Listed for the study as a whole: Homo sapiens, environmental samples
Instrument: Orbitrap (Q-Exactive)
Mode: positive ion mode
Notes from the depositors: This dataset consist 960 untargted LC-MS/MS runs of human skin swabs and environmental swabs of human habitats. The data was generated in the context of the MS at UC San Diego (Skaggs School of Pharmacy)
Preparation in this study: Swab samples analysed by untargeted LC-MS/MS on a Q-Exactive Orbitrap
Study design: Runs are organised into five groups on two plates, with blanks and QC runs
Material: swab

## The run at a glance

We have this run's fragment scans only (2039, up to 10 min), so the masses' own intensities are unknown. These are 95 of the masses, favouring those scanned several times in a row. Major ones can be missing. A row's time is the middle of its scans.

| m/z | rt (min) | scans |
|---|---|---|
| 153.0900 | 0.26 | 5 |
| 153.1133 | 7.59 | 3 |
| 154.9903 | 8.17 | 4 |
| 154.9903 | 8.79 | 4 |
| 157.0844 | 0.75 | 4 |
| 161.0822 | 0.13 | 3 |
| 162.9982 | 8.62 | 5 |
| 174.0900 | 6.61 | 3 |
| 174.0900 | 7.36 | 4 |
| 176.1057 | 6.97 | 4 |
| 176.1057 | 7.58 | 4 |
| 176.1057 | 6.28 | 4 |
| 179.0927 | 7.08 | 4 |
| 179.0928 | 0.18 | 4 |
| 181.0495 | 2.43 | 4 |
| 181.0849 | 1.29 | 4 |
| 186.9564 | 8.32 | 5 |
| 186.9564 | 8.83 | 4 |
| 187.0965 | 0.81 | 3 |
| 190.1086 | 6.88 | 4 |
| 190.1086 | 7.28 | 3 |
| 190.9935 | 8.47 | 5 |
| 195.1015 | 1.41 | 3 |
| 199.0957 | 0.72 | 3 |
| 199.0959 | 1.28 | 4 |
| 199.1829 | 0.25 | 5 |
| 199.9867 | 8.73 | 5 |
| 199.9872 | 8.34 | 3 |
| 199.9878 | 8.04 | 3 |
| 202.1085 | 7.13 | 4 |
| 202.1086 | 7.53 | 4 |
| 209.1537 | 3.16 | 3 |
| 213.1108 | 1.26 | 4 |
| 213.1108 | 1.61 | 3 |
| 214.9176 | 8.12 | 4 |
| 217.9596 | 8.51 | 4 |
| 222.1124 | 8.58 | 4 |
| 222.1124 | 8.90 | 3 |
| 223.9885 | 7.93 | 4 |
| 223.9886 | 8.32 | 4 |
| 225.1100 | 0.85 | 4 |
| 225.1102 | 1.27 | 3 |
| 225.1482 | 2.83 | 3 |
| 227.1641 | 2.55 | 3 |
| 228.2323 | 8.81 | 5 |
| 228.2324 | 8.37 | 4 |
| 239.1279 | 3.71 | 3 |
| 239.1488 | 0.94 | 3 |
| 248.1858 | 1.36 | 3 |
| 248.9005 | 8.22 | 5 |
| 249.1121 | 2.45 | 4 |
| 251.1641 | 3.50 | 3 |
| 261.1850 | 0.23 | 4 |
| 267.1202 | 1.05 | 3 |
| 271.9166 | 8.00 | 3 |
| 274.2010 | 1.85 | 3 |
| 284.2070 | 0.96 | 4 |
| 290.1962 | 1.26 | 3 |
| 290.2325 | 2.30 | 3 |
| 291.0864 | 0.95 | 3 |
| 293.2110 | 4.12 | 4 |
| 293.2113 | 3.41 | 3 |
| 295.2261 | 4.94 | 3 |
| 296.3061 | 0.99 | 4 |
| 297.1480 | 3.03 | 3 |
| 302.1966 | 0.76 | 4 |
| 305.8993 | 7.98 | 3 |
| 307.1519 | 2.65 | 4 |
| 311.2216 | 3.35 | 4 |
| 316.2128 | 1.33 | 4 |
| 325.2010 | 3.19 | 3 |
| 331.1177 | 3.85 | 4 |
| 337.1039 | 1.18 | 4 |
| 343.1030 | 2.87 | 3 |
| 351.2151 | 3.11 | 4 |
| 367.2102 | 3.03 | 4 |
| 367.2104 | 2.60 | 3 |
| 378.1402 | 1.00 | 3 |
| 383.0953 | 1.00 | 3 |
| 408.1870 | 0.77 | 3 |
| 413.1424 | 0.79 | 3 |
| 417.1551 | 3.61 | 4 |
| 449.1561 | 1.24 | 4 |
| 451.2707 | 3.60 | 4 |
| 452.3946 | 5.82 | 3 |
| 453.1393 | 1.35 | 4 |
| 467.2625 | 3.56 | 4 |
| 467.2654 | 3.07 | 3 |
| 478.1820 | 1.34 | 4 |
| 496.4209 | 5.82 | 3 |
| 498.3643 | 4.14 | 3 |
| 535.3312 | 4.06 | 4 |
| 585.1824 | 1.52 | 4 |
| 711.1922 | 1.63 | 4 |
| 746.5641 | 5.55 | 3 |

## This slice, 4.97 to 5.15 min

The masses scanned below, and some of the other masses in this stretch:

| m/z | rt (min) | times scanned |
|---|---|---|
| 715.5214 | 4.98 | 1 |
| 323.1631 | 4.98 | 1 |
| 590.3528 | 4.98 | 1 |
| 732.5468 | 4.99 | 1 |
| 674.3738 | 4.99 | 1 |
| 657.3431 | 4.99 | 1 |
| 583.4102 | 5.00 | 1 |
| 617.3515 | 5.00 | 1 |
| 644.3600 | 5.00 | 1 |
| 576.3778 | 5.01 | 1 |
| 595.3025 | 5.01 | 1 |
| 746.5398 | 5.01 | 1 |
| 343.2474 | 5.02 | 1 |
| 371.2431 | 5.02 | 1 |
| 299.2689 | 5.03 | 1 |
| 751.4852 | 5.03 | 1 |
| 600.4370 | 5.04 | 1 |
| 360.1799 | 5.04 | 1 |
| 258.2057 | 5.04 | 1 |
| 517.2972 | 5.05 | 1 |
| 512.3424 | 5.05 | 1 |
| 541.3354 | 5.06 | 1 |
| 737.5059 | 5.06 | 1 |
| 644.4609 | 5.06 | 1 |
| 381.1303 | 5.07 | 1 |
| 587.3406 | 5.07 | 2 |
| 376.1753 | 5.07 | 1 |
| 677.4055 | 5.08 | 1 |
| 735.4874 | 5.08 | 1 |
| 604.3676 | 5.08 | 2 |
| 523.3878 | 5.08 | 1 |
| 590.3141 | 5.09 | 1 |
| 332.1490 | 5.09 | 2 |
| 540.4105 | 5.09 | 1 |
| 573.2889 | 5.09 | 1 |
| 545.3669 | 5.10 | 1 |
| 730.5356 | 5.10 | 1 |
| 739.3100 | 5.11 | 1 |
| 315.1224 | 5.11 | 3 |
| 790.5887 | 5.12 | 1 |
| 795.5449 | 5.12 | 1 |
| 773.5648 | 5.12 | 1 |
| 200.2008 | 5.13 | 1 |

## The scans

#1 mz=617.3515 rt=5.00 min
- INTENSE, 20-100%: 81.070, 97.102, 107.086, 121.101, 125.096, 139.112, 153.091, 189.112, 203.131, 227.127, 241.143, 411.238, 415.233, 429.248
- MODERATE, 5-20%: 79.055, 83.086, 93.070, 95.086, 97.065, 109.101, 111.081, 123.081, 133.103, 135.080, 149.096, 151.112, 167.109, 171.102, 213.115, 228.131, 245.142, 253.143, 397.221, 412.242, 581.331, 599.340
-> Tentative composition C31H53O12+.
Annotated peaks: 79.055 C6H7+; 81.070 C6H9+; 83.086 C6H11+; 93.070 C7H9+; 95.086 C7H11+; 97.065 C6H9O+; 97.102 C7H13+; 107.086 C8H11+; 109.101 C8H13+; 111.081 C7H11O+; 121.101 C9H13+; 139.112 C9H15O+; 149.096 C10H13O+; 151.112 C10H15O+; 153.091 C9H13O2+; 171.102 C9H15O3+; 189.112 C9H17O4+; 227.127 C12H19O4+; 241.143 C13H21O4+; 253.143 C14H21O4+; 397.221 C21H33O7+; 411.238 C22H35O7+; 415.233 C21H35O8+; 429.248 C22H37O8+; 581.331 C31H49O10+ (2 H2O lost)

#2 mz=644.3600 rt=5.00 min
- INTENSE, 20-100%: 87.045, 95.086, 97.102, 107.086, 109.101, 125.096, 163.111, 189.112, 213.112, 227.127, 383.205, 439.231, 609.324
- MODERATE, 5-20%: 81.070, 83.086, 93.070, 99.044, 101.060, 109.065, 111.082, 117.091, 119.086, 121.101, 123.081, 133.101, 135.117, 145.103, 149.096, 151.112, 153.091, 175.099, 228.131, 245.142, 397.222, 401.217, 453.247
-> Neutral losses: H2O + NH3 to 609.324. Small ions: 151.112 C10H15O+, 149.096 C10H13O+, 135.117 C10H15+, 133.101 C10H13+, 121.101 C9H13+, 119.086 C9H11+, 117.091 C6H13O2+, 109.101 C8H13+, 109.065 C7H9O+, 107.086 C8H11+, 101.060 C5H9O2+, 99.044 C5H7O2+, 97.102 C7H13+, 95.086 C7H11+, 93.070 C7H9+, 87.045 C4H7O2+, 83.086 C6H11+, 81.070 C6H9+. Formula candidates: C36H54NO7S+, score 0.08.

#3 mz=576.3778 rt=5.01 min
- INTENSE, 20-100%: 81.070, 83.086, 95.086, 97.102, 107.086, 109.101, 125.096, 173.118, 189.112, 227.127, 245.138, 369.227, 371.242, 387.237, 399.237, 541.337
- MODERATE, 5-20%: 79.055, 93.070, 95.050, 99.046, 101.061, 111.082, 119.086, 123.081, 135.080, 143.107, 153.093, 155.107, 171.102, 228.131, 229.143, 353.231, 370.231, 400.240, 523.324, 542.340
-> Tentative composition C29H54NO10+.
Annotated peaks: 79.055 C6H7+; 81.070 C6H9+; 83.086 C6H11+; 93.070 C7H9+; 95.050 C6H7O+; 95.086 C7H11+; 97.102 C7H13+; 107.086 C8H11+; 109.101 C8H13+; 119.086 C9H11+; 143.107 C8H15O2+; 155.107 C9H15O2+; 171.102 C9H15O3+; 173.118 C9H17O3+; 189.112 C9H17O4+; 227.127 C12H19O4+; 229.143 C12H21O4+; 245.138 C12H21O5+; 353.231 C20H33O5+; 369.227 C20H33O6+; 371.242 C20H35O6+; 387.237 C20H35O7+; 399.237 C21H35O7+; 541.337 C29H49O9+ (H2O + NH3 lost)

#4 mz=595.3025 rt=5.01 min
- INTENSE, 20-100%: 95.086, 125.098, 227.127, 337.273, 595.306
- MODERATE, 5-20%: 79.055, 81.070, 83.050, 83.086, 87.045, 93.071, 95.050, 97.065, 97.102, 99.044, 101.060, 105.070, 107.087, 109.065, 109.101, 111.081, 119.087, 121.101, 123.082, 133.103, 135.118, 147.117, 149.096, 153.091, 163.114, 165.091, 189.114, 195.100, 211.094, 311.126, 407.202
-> Small ions: 153.091 C9H13O2+, 149.096 C10H13O+, 147.117 C11H15+, 121.101 C9H13+, 111.081 C7H11O+, 109.101 C8H13+, 109.065 C7H9O+, 105.070 C8H9+, 101.060 C5H9O2+, 99.044 C5H7O2+, 97.102 C7H13+, 97.065 C6H9O+, 95.086 C7H11+, 95.050 C6H7O+, 87.045 C4H7O2+, 83.086 C6H11+, 83.050 C5H7O+, 81.070 C6H9+, 79.055 C6H7+.

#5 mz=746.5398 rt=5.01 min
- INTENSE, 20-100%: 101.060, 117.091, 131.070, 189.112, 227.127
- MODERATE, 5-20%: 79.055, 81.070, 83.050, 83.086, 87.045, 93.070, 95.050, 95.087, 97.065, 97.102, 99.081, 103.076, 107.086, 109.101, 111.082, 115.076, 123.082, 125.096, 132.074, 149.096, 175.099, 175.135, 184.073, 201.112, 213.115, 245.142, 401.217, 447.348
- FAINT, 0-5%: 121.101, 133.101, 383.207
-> Small ions: 149.096 C10H13O+, 131.070 C6H11O3+, 117.091 C6H13O2+, 115.076 C6H11O2+, 109.101 C8H13+, 107.086 C8H11+, 103.076 C5H11O2+, 101.060 C5H9O2+, 99.081 C6H11O+, 97.102 C7H13+, 97.065 C6H9O+, 95.050 C6H7O+, 93.070 C7H9+, 83.086 C6H11+, 83.050 C5H7O+, 81.070 C6H9+, 79.055 C6H7+. Formula candidates: C40H76NO11+, score 0.44.

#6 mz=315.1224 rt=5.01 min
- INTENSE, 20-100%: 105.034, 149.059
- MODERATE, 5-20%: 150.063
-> Likely Diethylene glycol dibenzoate, O=C(OCCOCCOC(=O)c1ccccc1)c1ccccc1 or a close isomer (C18H18O5, [M+H]+).
Annotated peaks: 105.034 C7H5O+; 149.059 C9H9O2+
Candidates for C18H18O5 [M+H]+, with the chance of each: Diethylene glycol dibenzoate, O=C(OCCOCCOC(=O)c1ccccc1)c1ccccc1, p=42%; none of these, p=58%

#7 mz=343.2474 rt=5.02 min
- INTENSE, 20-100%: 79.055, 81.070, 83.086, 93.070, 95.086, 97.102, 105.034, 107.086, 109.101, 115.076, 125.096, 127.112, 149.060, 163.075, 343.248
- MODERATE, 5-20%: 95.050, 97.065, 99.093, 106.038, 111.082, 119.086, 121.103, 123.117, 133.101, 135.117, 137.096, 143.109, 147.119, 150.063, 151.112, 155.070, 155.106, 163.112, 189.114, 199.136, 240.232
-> Ion C19H35O5+, likely [M+H]+ of C19H34O5; structure open.
Annotated peaks: 79.055 C6H7+; 81.070 C6H9+; 83.086 C6H11+; 93.070 C7H9+; 95.050 C6H7O+; 95.086 C7H11+; 97.065 C6H9O+; 97.102 C7H13+; 105.034 C7H5O+; 107.086 C8H11+; 109.101 C8H13+; 115.076 C6H11O2+; 119.086 C9H11+; 123.117 C9H15+; 127.112 C8H15O+; 133.101 C10H13+; 135.117 C10H15+; 137.096 C9H13O+; 149.060 C9H9O2+; 151.112 C10H15O+; 155.070 C8H11O3+; 155.106 C9H15O2+; 163.075 C10H11O2+; 163.112 C11H15O+; 343.248 precursor

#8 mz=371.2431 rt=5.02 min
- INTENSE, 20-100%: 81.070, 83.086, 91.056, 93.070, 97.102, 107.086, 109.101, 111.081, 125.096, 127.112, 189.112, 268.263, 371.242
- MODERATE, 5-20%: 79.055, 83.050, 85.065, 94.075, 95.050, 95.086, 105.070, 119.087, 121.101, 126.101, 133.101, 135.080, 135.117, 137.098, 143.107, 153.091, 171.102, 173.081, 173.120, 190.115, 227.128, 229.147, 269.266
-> Ion C20H35O6+, likely [M+H]+ of C20H34O6; structure open.
Annotated peaks: 79.055 C6H7+; 81.070 C6H9+; 83.050 C5H7O+; 83.086 C6H11+; 85.065 C5H9O+; 93.070 C7H9+; 95.050 C6H7O+; 95.086 C7H11+; 97.102 C7H13+; 105.070 C8H9+; 107.086 C8H11+; 109.101 C8H13+; 111.081 C7H11O+; 121.101 C9H13+; 127.112 C8H15O+; 133.101 C10H13+; 135.117 C10H15+; 143.107 C8H15O2+; 153.091 C9H13O2+; 171.102 C9H15O3+; 173.081 C8H13O4+; 189.112 C9H17O4+; 227.128 C12H19O4+; 371.242 precursor

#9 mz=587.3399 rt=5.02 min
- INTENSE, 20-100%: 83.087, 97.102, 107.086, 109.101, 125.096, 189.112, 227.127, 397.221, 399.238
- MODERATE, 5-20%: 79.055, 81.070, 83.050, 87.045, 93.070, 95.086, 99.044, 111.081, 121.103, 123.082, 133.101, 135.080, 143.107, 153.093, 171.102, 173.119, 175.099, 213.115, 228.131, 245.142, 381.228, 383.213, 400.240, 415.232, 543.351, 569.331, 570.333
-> Tentative composition C30H51O11+.
Annotated peaks: 79.055 C6H7+; 81.070 C6H9+; 83.050 C5H7O+; 93.070 C7H9+; 95.086 C7H11+; 97.102 C7H13+; 99.044 C5H7O2+; 107.086 C8H11+; 109.101 C8H13+; 111.081 C7H11O+; 133.101 C10H13+; 143.107 C8H15O2+; 171.102 C9H15O3+; 189.112 C9H17O4+; 227.127 C12H19O4+; 381.228 C21H33O6+; 397.221 C21H33O7+; 399.238 C21H35O7+; 415.232 C21H35O8+; 543.351 C29H51O9+ (CO2 lost); 569.331 C30H49O10+ (H2O lost)

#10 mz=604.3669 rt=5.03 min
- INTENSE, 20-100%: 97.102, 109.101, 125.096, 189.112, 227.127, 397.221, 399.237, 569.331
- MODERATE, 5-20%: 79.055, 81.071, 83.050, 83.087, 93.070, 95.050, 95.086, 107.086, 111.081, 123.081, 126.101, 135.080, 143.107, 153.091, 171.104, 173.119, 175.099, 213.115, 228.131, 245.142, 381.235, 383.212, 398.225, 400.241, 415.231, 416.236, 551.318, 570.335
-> Tentative composition C30H54NO11+.
Annotated peaks: 79.055 C6H7+; 83.050 C5H7O+; 93.070 C7H9+; 95.050 C6H7O+; 95.086 C7H11+; 97.102 C7H13+; 107.086 C8H11+; 109.101 C8H13+; 111.081 C7H11O+; 143.107 C8H15O2+; 153.091 C9H13O2+; 171.104 C12H13N+•; 189.112 C9H17O4+; 213.115 C14H15NO+•; 227.127 C12H19O4+; 397.221 C21H33O7+; 399.237 C21H35O7+; 415.231 C21H35O8+; 569.331 C30H49O10+ (H2O + NH3 lost)

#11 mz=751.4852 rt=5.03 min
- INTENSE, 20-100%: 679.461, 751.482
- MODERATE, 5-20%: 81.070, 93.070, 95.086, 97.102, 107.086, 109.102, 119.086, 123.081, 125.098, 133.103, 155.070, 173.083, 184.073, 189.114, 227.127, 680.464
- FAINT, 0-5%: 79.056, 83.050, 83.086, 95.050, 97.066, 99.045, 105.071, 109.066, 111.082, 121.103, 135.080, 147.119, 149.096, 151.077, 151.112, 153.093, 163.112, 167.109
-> Small ions: 163.112 C11H15O+, 149.096 C10H13O+, 119.086 C9H11+, 109.102 C8H13+, 107.086 C8H11+, 99.045 C5H7O2+, 97.102 C7H13+, 95.086 C7H11+, 95.050 C6H7O+, 93.070 C7H9+, 83.086 C6H11+, 83.050 C5H7O+, 81.070 C6H9+.

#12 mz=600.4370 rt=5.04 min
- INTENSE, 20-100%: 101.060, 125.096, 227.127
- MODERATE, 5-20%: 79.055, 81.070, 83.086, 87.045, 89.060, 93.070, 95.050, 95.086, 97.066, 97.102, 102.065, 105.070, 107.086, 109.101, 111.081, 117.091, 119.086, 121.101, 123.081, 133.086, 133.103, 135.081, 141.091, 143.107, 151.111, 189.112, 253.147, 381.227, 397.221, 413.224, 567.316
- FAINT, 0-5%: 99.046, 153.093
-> Small ions: 143.107 C8H15O2+, 141.091 C8H13O2+, 133.086 C6H13O3+, 121.101 C9H13+, 119.086 C9H11+, 117.091 C6H13O2+, 111.081 C7H11O+, 109.101 C8H13+, 107.086 C8H11+, 105.070 C8H9+, 101.060 C5H9O2+, 97.102 C7H13+, 95.086 C7H11+, 95.050 C6H7O+, 93.070 C7H9+, 89.060 C4H9O2+, 87.045 C4H7O2+, 83.086 C6H11+, 81.070 C6H9+, 79.055 C6H7+. Formula candidates: C35H58N3O5+, score 0.27.

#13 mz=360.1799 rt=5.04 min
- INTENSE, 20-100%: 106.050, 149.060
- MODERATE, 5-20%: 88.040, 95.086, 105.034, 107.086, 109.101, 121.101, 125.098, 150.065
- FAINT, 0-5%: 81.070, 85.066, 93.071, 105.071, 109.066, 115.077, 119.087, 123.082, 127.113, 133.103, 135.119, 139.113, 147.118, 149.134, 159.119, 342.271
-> Tentative composition C20H26NO5+. A better scan would help confirm this.
Annotated peaks: 95.086 C7H11+; 105.034 C7H5O+; 107.086 C8H11+; 109.101 C8H13+; 121.101 C9H13+; 149.060 C9H9O2+

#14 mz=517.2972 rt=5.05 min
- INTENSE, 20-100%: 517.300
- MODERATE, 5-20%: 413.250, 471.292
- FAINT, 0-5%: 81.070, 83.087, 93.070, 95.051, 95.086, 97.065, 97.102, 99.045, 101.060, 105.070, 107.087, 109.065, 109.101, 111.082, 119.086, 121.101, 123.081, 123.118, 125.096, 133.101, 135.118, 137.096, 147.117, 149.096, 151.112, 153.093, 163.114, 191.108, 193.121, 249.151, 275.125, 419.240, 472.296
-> Neutral losses: CH2O2 to 471.292. Small ions: 151.112 C10H15O+, 147.117 C11H15+, 133.101 C10H13+, 121.101 C9H13+, 119.086 C9H11+, 109.101 C8H13+, 109.065 C7H9O+, 105.070 C8H9+, 101.060 C5H9O2+, 99.045 C5H7O2+, 97.102 C7H13+, 97.065 C6H9O+, 95.086 C7H11+, 93.070 C7H9+, 81.070 C6H9+.

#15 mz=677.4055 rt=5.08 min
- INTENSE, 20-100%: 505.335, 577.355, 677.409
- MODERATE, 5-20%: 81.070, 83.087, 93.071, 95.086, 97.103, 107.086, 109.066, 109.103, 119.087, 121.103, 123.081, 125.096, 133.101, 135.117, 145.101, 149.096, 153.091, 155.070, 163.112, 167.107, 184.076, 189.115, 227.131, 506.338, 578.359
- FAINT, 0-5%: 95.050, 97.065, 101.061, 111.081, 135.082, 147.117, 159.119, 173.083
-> Small ions: 155.070 C8H11O3+, 149.096 C10H13O+, 147.117 C11H15+, 145.101 C11H13+, 135.117 C10H15+, 133.101 C10H13+, 111.081 C7H11O+, 107.086 C8H11+, 97.065 C6H9O+, 95.086 C7H11+, 95.050 C6H7O+, 81.070 C6H9+.

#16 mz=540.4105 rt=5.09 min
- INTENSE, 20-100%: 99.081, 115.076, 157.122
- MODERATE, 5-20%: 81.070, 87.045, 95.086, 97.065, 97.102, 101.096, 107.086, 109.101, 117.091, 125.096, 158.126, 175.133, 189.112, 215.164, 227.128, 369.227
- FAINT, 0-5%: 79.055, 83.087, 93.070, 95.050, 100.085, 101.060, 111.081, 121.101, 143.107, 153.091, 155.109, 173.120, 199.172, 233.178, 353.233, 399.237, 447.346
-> Ion C27H58NO9+, likely [M+NH4]+ of C27H54O9; structure open. Class: Organooxygen compounds.
Annotated peaks: 81.070 C6H9+; 87.045 C4H7O2+; 93.070 C7H9+; 95.086 C7H11+; 97.065 C6H9O+; 97.102 C7H13+; 99.081 C6H11O+; 101.060 C5H9O2+; 101.096 C6H13O+; 107.086 C8H11+; 109.101 C8H13+; 115.076 C6H11O2+; 117.091 C6H13O2+; 157.122 C9H17O2+; 175.133 C9H19O3+; 189.112 C9H17O4+; 215.164 C12H23O3+; 227.128 C12H19O4+
Candidates for C27H54O9 [M+NH4]+, with the chance of each: C=CCOCC(C)OCC(C)OCC(C)OCC(C)OCC(C)OCC(C)OCC(C)OCC(C)O (in silico), p=20%; none of these, p=80%

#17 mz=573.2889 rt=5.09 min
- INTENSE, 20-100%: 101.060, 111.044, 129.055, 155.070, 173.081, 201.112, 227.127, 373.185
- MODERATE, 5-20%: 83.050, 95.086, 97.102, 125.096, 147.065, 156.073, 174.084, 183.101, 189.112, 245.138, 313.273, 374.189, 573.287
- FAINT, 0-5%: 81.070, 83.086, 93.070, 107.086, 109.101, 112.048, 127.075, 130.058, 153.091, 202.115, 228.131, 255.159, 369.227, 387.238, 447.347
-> Tentative composition C28H45O12+. This ion alone may not settle the call.
Annotated peaks: 81.070 C6H9+; 83.050 C5H7O+; 95.086 C7H11+; 97.102 C7H13+; 101.060 C5H9O2+; 107.086 C8H11+; 109.101 C8H13+; 111.044 C6H7O2+; 129.055 C6H9O3+; 147.065 C6H11O4+; 155.070 C8H11O3+; 173.081 C8H13O4+; 183.101 C10H15O3+; 189.112 C9H17O4+; 201.112 C10H17O4+; 227.127 C12H19O4+; 245.138 C12H21O5+; 313.273 C19H37O3+; 373.185 C18H29O8+; 573.287 precursor

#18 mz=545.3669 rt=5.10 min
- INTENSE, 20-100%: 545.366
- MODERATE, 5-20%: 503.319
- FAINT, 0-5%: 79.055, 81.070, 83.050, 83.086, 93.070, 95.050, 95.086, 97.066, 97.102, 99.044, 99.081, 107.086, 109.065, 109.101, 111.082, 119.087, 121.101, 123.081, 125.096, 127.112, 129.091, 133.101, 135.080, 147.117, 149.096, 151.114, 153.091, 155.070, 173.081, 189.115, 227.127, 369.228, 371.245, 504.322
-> Appears at about the same time as scan 16, and the two masses fit one molecule, C27H54O9, as [M+NH4]+ there and [M+Na]+ here. So this ion is probably C27H54NaO9+.
Annotated peaks: 79.055 C6H7+; 81.070 C6H9+; 83.050 C5H7O+; 83.086 C6H11+; 93.070 C7H9+; 95.050 C6H7O+; 95.086 C7H11+; 97.102 C7H13+; 99.044 C5H7O2+; 99.081 C6H11O+; 107.086 C8H11+; 109.065 C7H9O+; 109.101 C8H13+; 121.101 C9H13+; 127.112 C8H15O+; 129.091 C7H13O2+; 133.101 C10H13+; 147.117 C11H15+; 149.096 C10H13O+; 153.091 C9H13O2+; 155.070 C8H11O3+; 173.081 C8H13O4+; 227.127 C12H19O4+; 503.319 C24H48NaO9+ (C3H6 lost); 545.366 precursor

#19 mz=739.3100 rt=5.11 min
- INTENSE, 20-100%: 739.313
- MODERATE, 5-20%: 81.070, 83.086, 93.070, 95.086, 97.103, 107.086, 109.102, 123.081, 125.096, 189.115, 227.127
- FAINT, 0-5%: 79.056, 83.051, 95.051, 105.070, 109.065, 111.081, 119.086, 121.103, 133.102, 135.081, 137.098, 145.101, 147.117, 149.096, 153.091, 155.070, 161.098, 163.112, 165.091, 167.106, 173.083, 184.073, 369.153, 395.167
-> Small ions: 155.070 C8H11O3+, 149.096 C10H13O+, 147.117 C11H15+, 145.101 C11H13+, 133.102 C10H13+, 119.086 C9H11+, 111.081 C7H11O+, 109.102 C8H13+, 109.065 C7H9O+, 107.086 C8H11+, 105.070 C8H9+, 95.086 C7H11+, 93.070 C7H9+, 83.086 C6H11+, 81.070 C6H9+.

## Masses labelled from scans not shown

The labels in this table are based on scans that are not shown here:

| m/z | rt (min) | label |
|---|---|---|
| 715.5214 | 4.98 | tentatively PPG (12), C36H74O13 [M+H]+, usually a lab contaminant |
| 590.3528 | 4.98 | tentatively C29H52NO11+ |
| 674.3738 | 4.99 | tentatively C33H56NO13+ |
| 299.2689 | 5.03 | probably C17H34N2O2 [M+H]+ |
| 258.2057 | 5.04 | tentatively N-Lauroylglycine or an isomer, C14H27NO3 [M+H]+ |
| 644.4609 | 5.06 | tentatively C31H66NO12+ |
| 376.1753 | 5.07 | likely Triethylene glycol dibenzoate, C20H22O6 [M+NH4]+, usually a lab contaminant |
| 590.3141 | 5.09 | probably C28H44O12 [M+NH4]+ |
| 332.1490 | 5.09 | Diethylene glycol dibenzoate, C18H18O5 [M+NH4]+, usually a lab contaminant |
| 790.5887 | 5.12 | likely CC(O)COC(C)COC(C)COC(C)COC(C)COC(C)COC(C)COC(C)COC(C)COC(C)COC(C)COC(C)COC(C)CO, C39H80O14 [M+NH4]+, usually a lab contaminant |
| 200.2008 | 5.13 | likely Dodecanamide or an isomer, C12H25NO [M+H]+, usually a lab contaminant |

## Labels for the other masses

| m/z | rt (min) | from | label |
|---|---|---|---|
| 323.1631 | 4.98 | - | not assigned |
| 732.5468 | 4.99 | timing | probably [M+NH4]+ of the molecule that gives 715.5214 (tentatively PPG (12)), usually a lab contaminant |
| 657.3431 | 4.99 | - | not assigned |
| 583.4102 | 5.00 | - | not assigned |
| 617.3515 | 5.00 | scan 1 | tentatively C31H53O12+ |
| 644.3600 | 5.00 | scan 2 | not assigned |
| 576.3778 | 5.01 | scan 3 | tentatively C29H54NO10+ |
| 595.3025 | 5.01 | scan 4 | not assigned |
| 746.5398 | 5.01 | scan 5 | not assigned |
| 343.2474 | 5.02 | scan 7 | probably C19H34O5 [M+H]+ |
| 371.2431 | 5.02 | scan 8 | probably C20H34O6 [M+H]+ |
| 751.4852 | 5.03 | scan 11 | not assigned |
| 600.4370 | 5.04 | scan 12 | not assigned |
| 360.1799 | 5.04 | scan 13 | tentatively C20H26NO5+ |
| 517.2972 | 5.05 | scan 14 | not assigned |
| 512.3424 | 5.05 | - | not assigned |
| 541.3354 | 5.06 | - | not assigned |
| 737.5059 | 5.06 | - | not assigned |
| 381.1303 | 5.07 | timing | probably [M+Na]+ of the molecule that gives 376.1753 (likely Triethylene glycol dibenzoate), usually a lab contaminant |
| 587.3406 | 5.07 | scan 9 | tentatively C30H51O11+ |
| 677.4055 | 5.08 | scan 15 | not assigned |
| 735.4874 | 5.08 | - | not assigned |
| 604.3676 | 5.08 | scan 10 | tentatively C30H54NO11+ |
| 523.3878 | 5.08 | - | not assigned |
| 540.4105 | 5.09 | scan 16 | probably C27H54O9 [M+NH4]+ |
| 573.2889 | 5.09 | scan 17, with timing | probably [M+H]+ of the molecule that gives 590.3141 (C28H44O12) |
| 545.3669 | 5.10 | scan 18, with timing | probably [M+Na]+ of the molecule that gives 540.4105 (C27H54O9) |
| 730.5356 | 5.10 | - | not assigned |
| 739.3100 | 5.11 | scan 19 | not assigned |
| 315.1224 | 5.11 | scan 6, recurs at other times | likely Diethylene glycol dibenzoate or an isomer, C18H18O5 [M+H]+, usually a lab contaminant (perhaps background, or a peak's tail) |
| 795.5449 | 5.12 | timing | probably [M+Na]+ of the molecule that gives 790.5887 (C39H80O14), usually a lab contaminant |
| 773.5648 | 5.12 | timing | probably [M+H]+ of the molecule that gives 790.5887 (C39H80O14), usually a lab contaminant |

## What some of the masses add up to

- At 4.98 min, 2 masses probably come from one molecule, tentatively PPG (12) (C36H74O13), usually a lab contaminant: 715.5214 [M+H]+ and 732.5468 [M+NH4]+.
- At 5.07 min, 2 masses probably come from one molecule, likely Triethylene glycol dibenzoate (C20H22O6), usually a lab contaminant: 376.1753 [M+NH4]+ and 381.1303 [M+Na]+.
- At 5.09 min, 2 masses probably come from one molecule, C28H44O12: 590.3141 [M+NH4]+ and 573.2889 [M+H]+.
- At 5.09 min, 2 masses probably come from one molecule, C27H54O9: 540.4105 [M+NH4]+ and 545.3669 [M+Na]+.
- At 5.12 min, 3 masses probably come from one molecule, likely CC(O)COC(C)COC(C)COC(C)COC(C)COC(C)COC(C)COC(C)COC(C)COC(C)COC(C)COC(C)COC(C)CO (C39H80O14), usually a lab contaminant: 790.5887 [M+NH4]+, 773.5648 [M+H]+ and 795.5449 [M+Na]+.